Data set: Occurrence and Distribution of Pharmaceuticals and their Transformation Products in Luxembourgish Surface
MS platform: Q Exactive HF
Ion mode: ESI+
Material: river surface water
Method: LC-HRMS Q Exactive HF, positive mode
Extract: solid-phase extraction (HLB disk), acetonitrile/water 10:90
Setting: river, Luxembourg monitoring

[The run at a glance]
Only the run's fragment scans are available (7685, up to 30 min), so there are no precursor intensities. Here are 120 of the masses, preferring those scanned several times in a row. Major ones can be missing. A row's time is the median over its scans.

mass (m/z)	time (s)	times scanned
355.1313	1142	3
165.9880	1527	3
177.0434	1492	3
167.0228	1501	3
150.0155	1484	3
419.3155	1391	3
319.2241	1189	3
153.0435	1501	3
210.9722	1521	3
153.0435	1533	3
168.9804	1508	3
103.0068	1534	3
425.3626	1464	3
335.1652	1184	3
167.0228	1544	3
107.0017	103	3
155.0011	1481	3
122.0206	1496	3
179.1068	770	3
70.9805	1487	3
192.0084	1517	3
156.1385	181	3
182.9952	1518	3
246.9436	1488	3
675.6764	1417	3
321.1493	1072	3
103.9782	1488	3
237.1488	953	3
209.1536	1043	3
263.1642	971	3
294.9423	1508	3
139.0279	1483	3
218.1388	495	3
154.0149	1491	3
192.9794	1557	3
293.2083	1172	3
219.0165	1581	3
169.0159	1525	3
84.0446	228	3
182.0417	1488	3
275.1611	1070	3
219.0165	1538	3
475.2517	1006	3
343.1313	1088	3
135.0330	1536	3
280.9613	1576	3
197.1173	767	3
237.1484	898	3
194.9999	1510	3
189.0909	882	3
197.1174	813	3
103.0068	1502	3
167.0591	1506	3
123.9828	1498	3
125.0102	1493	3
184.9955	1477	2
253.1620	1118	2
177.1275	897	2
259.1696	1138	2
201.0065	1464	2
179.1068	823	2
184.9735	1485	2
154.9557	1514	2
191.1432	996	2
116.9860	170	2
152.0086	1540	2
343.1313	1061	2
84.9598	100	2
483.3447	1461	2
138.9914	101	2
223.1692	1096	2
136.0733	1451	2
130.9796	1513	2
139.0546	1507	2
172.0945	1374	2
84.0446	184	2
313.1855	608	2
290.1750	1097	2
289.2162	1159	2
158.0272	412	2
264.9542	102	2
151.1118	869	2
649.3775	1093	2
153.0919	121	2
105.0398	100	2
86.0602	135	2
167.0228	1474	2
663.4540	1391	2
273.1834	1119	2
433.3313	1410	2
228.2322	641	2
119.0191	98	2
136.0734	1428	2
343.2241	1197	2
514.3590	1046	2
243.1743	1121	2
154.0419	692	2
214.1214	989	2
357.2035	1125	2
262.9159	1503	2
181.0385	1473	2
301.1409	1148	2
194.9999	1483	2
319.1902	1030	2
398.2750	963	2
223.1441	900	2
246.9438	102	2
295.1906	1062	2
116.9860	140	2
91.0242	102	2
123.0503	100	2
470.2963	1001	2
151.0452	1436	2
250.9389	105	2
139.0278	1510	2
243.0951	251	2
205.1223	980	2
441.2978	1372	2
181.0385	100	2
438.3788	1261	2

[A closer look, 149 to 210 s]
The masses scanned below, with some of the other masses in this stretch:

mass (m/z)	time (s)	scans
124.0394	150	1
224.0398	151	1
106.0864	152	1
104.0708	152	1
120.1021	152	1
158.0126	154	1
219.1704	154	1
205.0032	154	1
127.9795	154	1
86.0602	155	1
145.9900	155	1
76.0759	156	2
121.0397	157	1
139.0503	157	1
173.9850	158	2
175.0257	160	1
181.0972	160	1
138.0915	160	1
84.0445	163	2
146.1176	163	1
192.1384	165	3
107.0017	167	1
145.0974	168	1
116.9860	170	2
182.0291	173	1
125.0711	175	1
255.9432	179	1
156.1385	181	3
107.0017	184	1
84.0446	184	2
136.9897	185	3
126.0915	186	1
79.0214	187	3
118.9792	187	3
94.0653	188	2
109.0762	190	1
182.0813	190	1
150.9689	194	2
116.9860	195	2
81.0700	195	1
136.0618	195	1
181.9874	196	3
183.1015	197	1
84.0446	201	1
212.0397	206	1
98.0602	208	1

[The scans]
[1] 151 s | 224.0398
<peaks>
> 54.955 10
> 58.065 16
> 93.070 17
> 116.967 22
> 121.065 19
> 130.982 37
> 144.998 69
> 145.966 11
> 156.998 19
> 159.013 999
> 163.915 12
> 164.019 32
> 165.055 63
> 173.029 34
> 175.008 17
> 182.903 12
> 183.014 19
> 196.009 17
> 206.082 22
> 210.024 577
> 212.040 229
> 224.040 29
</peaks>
Best formula C7H8ClF2N3O as [M+H]+; not identified further.
Fragment ions: m/z 144.998 C2H4ClF2N2O+ | m/z 159.013 C3H6ClF2N2O+ | m/z 210.024 C6H7ClF2N3O+ | m/z 224.040 C7H9ClF2N3O+ precursor

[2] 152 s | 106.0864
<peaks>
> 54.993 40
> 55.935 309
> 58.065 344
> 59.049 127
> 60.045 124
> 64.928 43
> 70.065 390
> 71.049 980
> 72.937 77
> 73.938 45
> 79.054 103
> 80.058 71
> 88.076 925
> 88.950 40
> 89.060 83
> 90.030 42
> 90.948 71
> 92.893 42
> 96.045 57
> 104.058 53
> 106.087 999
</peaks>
C4H12NO2+; most likely C4H11NO2 as [M+H]+. No structure assigned.
Fragment ions: m/z 58.065 C3H8N+ | m/z 59.049 C3H7O+ | m/z 60.045 C2H6NO+ | m/z 70.065 C4H8N+ | m/z 71.049 C4H7O+ | m/z 88.076 C4H10NO+ | m/z 89.060 C4H9O2+ | m/z 106.087 C4H12NO2+ precursor
Chance of each structure for C4H11NO2 [M+H]+: 2-aminobutane-1,4-diol, NC(CO)CCO (0.10) | 2-Amino-2-methyl-1,3-propanediol, CC(N)(CO)CO (0.10) | 3-aminobutane-1,2-diol, CC(N)C(O)CO (0.05) | Threoninol, CC(O)C(N)CO (0.04) | 2-aminobutane-1,1-diol, CCC(N)C(O)O (0.04) | other (0.67)

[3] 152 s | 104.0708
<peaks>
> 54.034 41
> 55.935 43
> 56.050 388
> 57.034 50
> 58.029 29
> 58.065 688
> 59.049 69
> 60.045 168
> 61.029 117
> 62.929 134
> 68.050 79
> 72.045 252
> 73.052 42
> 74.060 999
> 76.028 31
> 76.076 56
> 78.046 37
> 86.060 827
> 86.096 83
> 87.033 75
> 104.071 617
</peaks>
C4H10NO2+; most likely C4H9NO2 as [M+H]+. No structure assigned.
Fragment ions: m/z 54.034 C3H4N+ | m/z 56.050 C3H6N+ | m/z 57.034 C3H5O+ | m/z 58.065 C3H8N+ | m/z 59.049 C3H7O+ | m/z 60.045 C2H6NO+ | m/z 61.029 C2H5O2+ | m/z 68.050 C4H6N+ | m/z 72.045 C3H6NO+ | m/z 74.060 C3H8NO+ | m/z 76.076 C3H10NO+ | m/z 86.060 C4H8NO+ | m/z 104.071 C4H10NO2+ precursor
Chance of each structure for C4H9NO2 [M+H]+: [3-(hydroxymethyl)aziridin-2-yl]methanol, OCC1NC1CO (0.07) | 2-(2-hydroxyethylamino)acetaldehyde, O=CCNCCO (0.05) | other (0.88)

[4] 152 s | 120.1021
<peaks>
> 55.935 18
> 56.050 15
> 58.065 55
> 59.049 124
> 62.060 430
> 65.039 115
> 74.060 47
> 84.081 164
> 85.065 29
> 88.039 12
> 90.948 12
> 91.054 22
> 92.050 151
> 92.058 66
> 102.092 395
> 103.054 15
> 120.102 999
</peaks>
C5H14NO2+; most likely C5H13NO2 as [M+H]+. No structure assigned. Likely class: Organonitrogen compounds.
Fragment ions: m/z 58.065 C3H8N+ | m/z 59.049 C3H7O+ | m/z 62.060 C2H8NO+ | m/z 74.060 C3H8NO+ | m/z 84.081 C5H10N+ | m/z 85.065 C5H9O+ | m/z 102.092 C5H12NO+ | m/z 120.102 C5H14NO2+ precursor
Chance of each structure for C5H13NO2 [M+H]+: 2-(2-hydroxyethylamino)propan-1-ol, CC(CO)NCCO (0.41) | 1-(2-hydroxyethylamino)propan-1-ol, CCC(O)NCCO (0.03) | other (0.56)

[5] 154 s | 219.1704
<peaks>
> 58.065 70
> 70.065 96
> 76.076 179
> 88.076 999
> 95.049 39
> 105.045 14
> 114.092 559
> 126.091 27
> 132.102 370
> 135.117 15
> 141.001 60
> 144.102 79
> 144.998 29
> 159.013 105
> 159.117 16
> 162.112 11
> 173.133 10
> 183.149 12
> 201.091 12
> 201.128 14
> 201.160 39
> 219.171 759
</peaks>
C10H23N2O3+; most likely C10H22N2O3 as [M+H]+. No structure assigned. Likely class: Carboxylic acids and derivatives.
Fragment ions: m/z 58.065 C3H8N+ | m/z 70.065 C4H8N+ | m/z 76.076 C3H10NO+ | m/z 88.076 C4H10NO+ | m/z 114.092 C6H12NO+ | m/z 132.102 C6H14NO2+ | m/z 144.102 C7H14NO2+ | m/z 219.171 C10H23N2O3+ precursor

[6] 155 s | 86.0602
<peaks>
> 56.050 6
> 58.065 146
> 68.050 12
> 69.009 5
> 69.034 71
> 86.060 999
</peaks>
Appears at about the same time as scan 3, and together they fit one molecule, C4H9NO2, as [M+H]+ there and [M+H-H2O]+ here. The ion is then C4H8NO+.
Fragment ions: m/z 58.065 C3H8N+ | m/z 68.050 C4H6N+ | m/z 69.034 C4H5O+ | m/z 86.060 C4H8NO+ precursor

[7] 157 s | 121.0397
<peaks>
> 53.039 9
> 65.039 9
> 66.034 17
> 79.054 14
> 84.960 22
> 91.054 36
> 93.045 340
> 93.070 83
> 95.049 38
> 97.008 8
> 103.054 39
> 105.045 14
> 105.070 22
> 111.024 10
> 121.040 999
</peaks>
The ion is C6H5N2O+.
Fragment ions: m/z 66.034 C4H4N+ | m/z 93.045 C5H5N2+ | m/z 121.040 C6H5N2O+ precursor

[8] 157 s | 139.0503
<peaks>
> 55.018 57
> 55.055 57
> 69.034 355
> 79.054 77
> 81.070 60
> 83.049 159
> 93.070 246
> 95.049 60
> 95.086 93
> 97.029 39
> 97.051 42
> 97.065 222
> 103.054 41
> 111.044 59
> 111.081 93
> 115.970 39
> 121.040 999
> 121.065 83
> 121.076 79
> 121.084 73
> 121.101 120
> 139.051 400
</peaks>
Tentatively Urocanic acid, O=C(O)C=Cc1cnc[nH]1 (C6H6N2O2, [M+H]+).
Fragment ions: m/z 55.018 C3H3O+ | m/z 55.055 C4H7+ | m/z 69.034 C4H5O+ | m/z 83.049 C5H7O+ | m/z 121.040 C6H5N2O+ | m/z 139.051 C6H7N2O2+ precursor
Chance of each structure for C6H6N2O2 [M+H]+: Urocanic acid, O=C(O)C=Cc1cnc[nH]1 (0.60) | other (0.40)

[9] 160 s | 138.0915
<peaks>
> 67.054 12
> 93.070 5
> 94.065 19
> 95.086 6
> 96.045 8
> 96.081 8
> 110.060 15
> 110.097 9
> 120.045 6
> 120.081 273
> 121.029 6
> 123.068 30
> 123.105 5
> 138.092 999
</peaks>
C8H12NO+; most likely C8H11NO as [M+H]+. No structure assigned.
Fragment ions: m/z 67.054 C5H7+ | m/z 94.065 C6H8N+ | m/z 110.060 C6H8NO+ | m/z 120.081 C8H10N+ | m/z 123.068 C7H9NO+• | m/z 138.092 C8H12NO+ precursor

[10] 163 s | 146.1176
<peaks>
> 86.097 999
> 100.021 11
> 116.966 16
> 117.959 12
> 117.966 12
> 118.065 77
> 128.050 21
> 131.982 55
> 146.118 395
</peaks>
The ion is C7H16NO2+. Likely class: Carboxylic acids and derivatives.
Fragment ions: m/z 86.097 C5H12N+ | m/z 146.118 C7H16NO2+ precursor

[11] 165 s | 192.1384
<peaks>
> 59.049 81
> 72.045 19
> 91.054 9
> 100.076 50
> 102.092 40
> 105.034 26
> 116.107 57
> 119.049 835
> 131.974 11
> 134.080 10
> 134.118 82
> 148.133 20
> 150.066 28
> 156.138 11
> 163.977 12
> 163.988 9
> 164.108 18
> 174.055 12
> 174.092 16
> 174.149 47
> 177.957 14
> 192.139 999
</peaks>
The ion is C12H18NO+. Likely class: Benzene and substituted derivatives.
Fragment ions: m/z 59.049 C3H7O+ | m/z 100.076 C5H10NO+ | m/z 102.092 C5H12NO+ | m/z 116.107 C6H14NO+ | m/z 119.049 C8H7O+ | m/z 192.139 C12H18NO+ precursor

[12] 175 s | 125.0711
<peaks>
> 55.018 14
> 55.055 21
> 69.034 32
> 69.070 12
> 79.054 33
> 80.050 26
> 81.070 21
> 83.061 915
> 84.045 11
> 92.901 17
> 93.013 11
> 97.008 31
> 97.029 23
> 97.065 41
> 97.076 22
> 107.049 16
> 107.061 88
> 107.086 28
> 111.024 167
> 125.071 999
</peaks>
C6H9N2O+; most likely C6H8N2O as [M+H]+. No structure assigned.
Fragment ions: m/z 83.061 C4H7N2+ | m/z 107.061 C6H7N2+ | m/z 125.071 C6H9N2O+ precursor
Chance of each structure for C6H8N2O [M+H]+: 1-(1-methylimidazol-2-yl)ethanone, CC(=O)c1nccn1C (0.06) | 1-(1,4-dihydropyrazin-2-yl)ethanone, CC(=O)C1=CNC=CN1 (0.03) | 1-(4-methyl-4H-pyrazol-3-yl)ethanone, CC(=O)C1=NN=CC1C (0.03) | other (0.88)

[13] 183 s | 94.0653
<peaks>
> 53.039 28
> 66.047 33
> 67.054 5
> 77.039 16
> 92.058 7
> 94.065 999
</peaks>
The ion is C6H8N+. Likely class: Benzene and substituted derivatives.
Fragment ions: m/z 53.039 C4H5+ | m/z 67.054 C5H7+ | m/z 77.039 C6H5+ | m/z 94.065 C6H8N+ precursor

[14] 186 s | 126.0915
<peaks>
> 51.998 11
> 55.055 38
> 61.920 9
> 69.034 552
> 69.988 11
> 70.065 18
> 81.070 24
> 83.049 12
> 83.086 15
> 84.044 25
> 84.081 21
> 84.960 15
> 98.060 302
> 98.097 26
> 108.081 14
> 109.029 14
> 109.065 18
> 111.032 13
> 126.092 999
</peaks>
The ion is C7H12NO+.
Fragment ions: m/z 55.055 C4H7+ | m/z 69.034 C4H5O+ | m/z 81.070 C6H9+ | m/z 84.044 C4H6NO+ | m/z 98.060 C5H8NO+ | m/z 98.097 C6H12N+ | m/z 126.092 C7H12NO+ precursor

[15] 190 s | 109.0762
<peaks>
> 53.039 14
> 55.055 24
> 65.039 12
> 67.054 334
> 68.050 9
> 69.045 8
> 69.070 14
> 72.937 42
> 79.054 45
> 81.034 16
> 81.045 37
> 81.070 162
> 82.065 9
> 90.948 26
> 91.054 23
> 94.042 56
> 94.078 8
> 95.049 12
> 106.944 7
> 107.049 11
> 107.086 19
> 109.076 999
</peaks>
C6H9N2+; most likely C6H8N2 as [M+H]+. No structure assigned. Likely class: Diazines.
Fragment ions: m/z 53.039 C4H5+ | m/z 55.055 C4H7+ | m/z 67.054 C5H7+ | m/z 69.070 C5H9+ | m/z 81.045 C4H5N2+ | m/z 109.076 C6H9N2+ precursor
Chance of each structure for C6H8N2 [M+H]+: 2,5-dimethylpyrazine, Cc1cnc(C)cn1 (0.35) | 2,6-dimethylpyrazine, Cc1cncc(C)n1 (0.15) | 2,3-dimethylpyrazine, Cc1nccnc1C (0.07) | other (0.43)

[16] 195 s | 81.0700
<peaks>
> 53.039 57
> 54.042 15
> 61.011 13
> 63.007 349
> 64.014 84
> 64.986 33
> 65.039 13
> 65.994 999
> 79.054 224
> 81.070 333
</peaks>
The ion is C6H9+. Possibly formed in the source.

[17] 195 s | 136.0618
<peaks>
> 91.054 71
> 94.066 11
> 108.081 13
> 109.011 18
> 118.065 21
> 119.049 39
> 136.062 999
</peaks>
The ion is C5H6N5+.

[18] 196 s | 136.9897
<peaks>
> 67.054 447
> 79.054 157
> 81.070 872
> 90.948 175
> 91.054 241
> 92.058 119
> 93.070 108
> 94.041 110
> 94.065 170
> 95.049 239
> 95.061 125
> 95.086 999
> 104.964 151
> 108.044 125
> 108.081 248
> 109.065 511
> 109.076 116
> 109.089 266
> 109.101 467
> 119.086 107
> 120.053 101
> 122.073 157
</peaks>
Mass differences fit CH4O to 104.964, C2H6O to 90.948.

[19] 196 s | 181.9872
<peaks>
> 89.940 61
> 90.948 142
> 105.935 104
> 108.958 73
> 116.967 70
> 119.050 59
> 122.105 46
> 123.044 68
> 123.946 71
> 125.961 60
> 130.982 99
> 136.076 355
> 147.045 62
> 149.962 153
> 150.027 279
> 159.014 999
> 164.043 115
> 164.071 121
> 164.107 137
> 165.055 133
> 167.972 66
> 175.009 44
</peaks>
Likely inorganic or metal-containing ion. A better scan would help confirm this.

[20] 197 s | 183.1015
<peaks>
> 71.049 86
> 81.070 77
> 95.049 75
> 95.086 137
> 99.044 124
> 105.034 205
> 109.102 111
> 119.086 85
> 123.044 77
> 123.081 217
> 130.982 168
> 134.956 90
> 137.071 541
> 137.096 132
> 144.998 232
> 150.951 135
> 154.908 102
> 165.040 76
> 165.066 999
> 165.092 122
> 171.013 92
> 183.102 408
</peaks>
C10H15O3+; most likely C10H14O3 as [M+H]+. No structure assigned.

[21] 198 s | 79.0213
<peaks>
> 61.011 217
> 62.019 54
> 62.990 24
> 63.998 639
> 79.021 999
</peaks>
C2H6OS, seen as [M+H]+; assigned to Dimethyl sulfoxide, C[S+](C)[O-].
Fragment ions: m/z 61.011 C2H5S+ | m/z 79.021 C2H7OS+ precursor
Chance of each structure for C2H6OS [M+H]+: Dimethyl sulfoxide, C[S+](C)[O-] (0.90) | other (0.10)

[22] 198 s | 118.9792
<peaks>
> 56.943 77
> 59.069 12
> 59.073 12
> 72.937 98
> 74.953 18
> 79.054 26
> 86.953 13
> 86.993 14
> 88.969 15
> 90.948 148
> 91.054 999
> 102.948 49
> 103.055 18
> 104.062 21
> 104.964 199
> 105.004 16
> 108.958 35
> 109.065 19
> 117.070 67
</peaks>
Mass differences fit C2H4 to 90.948.

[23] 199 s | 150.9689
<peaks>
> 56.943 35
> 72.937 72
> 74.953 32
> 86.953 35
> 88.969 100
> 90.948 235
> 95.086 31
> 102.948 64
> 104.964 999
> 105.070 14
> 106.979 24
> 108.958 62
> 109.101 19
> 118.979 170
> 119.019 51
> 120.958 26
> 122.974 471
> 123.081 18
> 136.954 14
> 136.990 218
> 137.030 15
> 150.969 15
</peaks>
Likely inorganic or metal-containing ion.

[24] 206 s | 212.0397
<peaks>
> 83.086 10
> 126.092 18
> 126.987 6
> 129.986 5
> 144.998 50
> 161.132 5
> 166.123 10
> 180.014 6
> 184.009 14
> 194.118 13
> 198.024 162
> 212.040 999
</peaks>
Unassigned.

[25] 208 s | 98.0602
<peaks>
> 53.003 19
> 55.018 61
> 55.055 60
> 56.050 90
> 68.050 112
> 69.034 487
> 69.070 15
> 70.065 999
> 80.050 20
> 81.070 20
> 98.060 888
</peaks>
The ion is C5H8NO+.
Fragment ions: m/z 55.018 C3H3O+ | m/z 55.055 C4H7+ | m/z 56.050 C3H6N+ | m/z 68.050 C4H6N+ | m/z 69.034 C4H5O+ | m/z 70.065 C4H8N+ | m/z 98.060 C5H8NO+ precursor

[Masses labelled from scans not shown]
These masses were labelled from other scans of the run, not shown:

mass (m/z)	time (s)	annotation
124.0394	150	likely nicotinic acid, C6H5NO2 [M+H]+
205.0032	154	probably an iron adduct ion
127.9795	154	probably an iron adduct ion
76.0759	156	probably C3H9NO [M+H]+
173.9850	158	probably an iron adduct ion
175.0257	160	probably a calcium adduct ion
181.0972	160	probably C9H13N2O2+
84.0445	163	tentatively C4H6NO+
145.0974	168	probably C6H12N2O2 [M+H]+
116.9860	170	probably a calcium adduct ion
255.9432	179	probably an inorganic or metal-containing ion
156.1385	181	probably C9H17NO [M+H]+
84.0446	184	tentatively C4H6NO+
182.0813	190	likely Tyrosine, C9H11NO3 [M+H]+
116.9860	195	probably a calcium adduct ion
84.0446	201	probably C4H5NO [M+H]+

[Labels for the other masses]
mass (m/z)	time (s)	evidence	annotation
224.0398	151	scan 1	probably C7H8ClF2N3O [M+H]+
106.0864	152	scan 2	probably C4H11NO2 [M+H]+
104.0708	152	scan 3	probably C4H9NO2 [M+H]+
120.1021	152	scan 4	probably C5H13NO2 [M+H]+
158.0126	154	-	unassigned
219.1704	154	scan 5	probably C10H22N2O3 [M+H]+
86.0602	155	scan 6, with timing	probably [M+H-H2O]+ of the molecule that gives 104.0708 (C4H9NO2)
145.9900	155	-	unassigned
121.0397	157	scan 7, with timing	probably [M+H-H2O]+ of the molecule that gives 139.0503 (tentatively Urocanic acid)
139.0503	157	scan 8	tentatively Urocanic acid, C6H6N2O2 [M+H]+
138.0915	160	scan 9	probably C8H11NO [M+H]+
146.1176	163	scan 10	C7H16NO2+
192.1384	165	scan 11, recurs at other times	C12H18NO+ (perhaps background, or a peak's tail)
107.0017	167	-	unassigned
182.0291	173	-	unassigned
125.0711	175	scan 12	probably C6H8N2O [M+H]+
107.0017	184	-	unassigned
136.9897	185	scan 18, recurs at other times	unassigned (perhaps background, or a peak's tail)
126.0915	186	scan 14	C7H12NO+
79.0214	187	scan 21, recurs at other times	Dimethyl sulfoxide, C2H6OS [M+H]+, usually a lab contaminant (perhaps background, or a peak's tail)
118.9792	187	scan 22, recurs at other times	unassigned (perhaps background, or a peak's tail)
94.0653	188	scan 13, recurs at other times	C6H8N+ (perhaps background, or a peak's tail)
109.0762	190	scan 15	probably C6H8N2 [M+H]+
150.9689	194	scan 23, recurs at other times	probably an inorganic or metal-containing ion (perhaps background, or a peak's tail)
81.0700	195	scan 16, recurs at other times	probably C6H9+ (perhaps background, or a peak's tail)
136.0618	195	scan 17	probably C5H6N5+
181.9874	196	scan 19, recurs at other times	probably an inorganic or metal-containing ion (perhaps background, or a peak's tail)
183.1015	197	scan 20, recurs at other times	probably C10H14O3 [M+H]+ (perhaps background, or a peak's tail)
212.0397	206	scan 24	unassigned
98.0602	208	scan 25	C5H8NO+

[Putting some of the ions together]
- At 152 s, 2 masses probably come from one molecule, C4H9NO2: 104.0708 [M+H]+ and 86.0602 [M+H-H2O]+.
- At 157 s, 2 masses probably come from one molecule, tentatively Urocanic acid (C6H6N2O2): 139.0503 [M+H]+ and 121.0397 [M+H-H2O]+.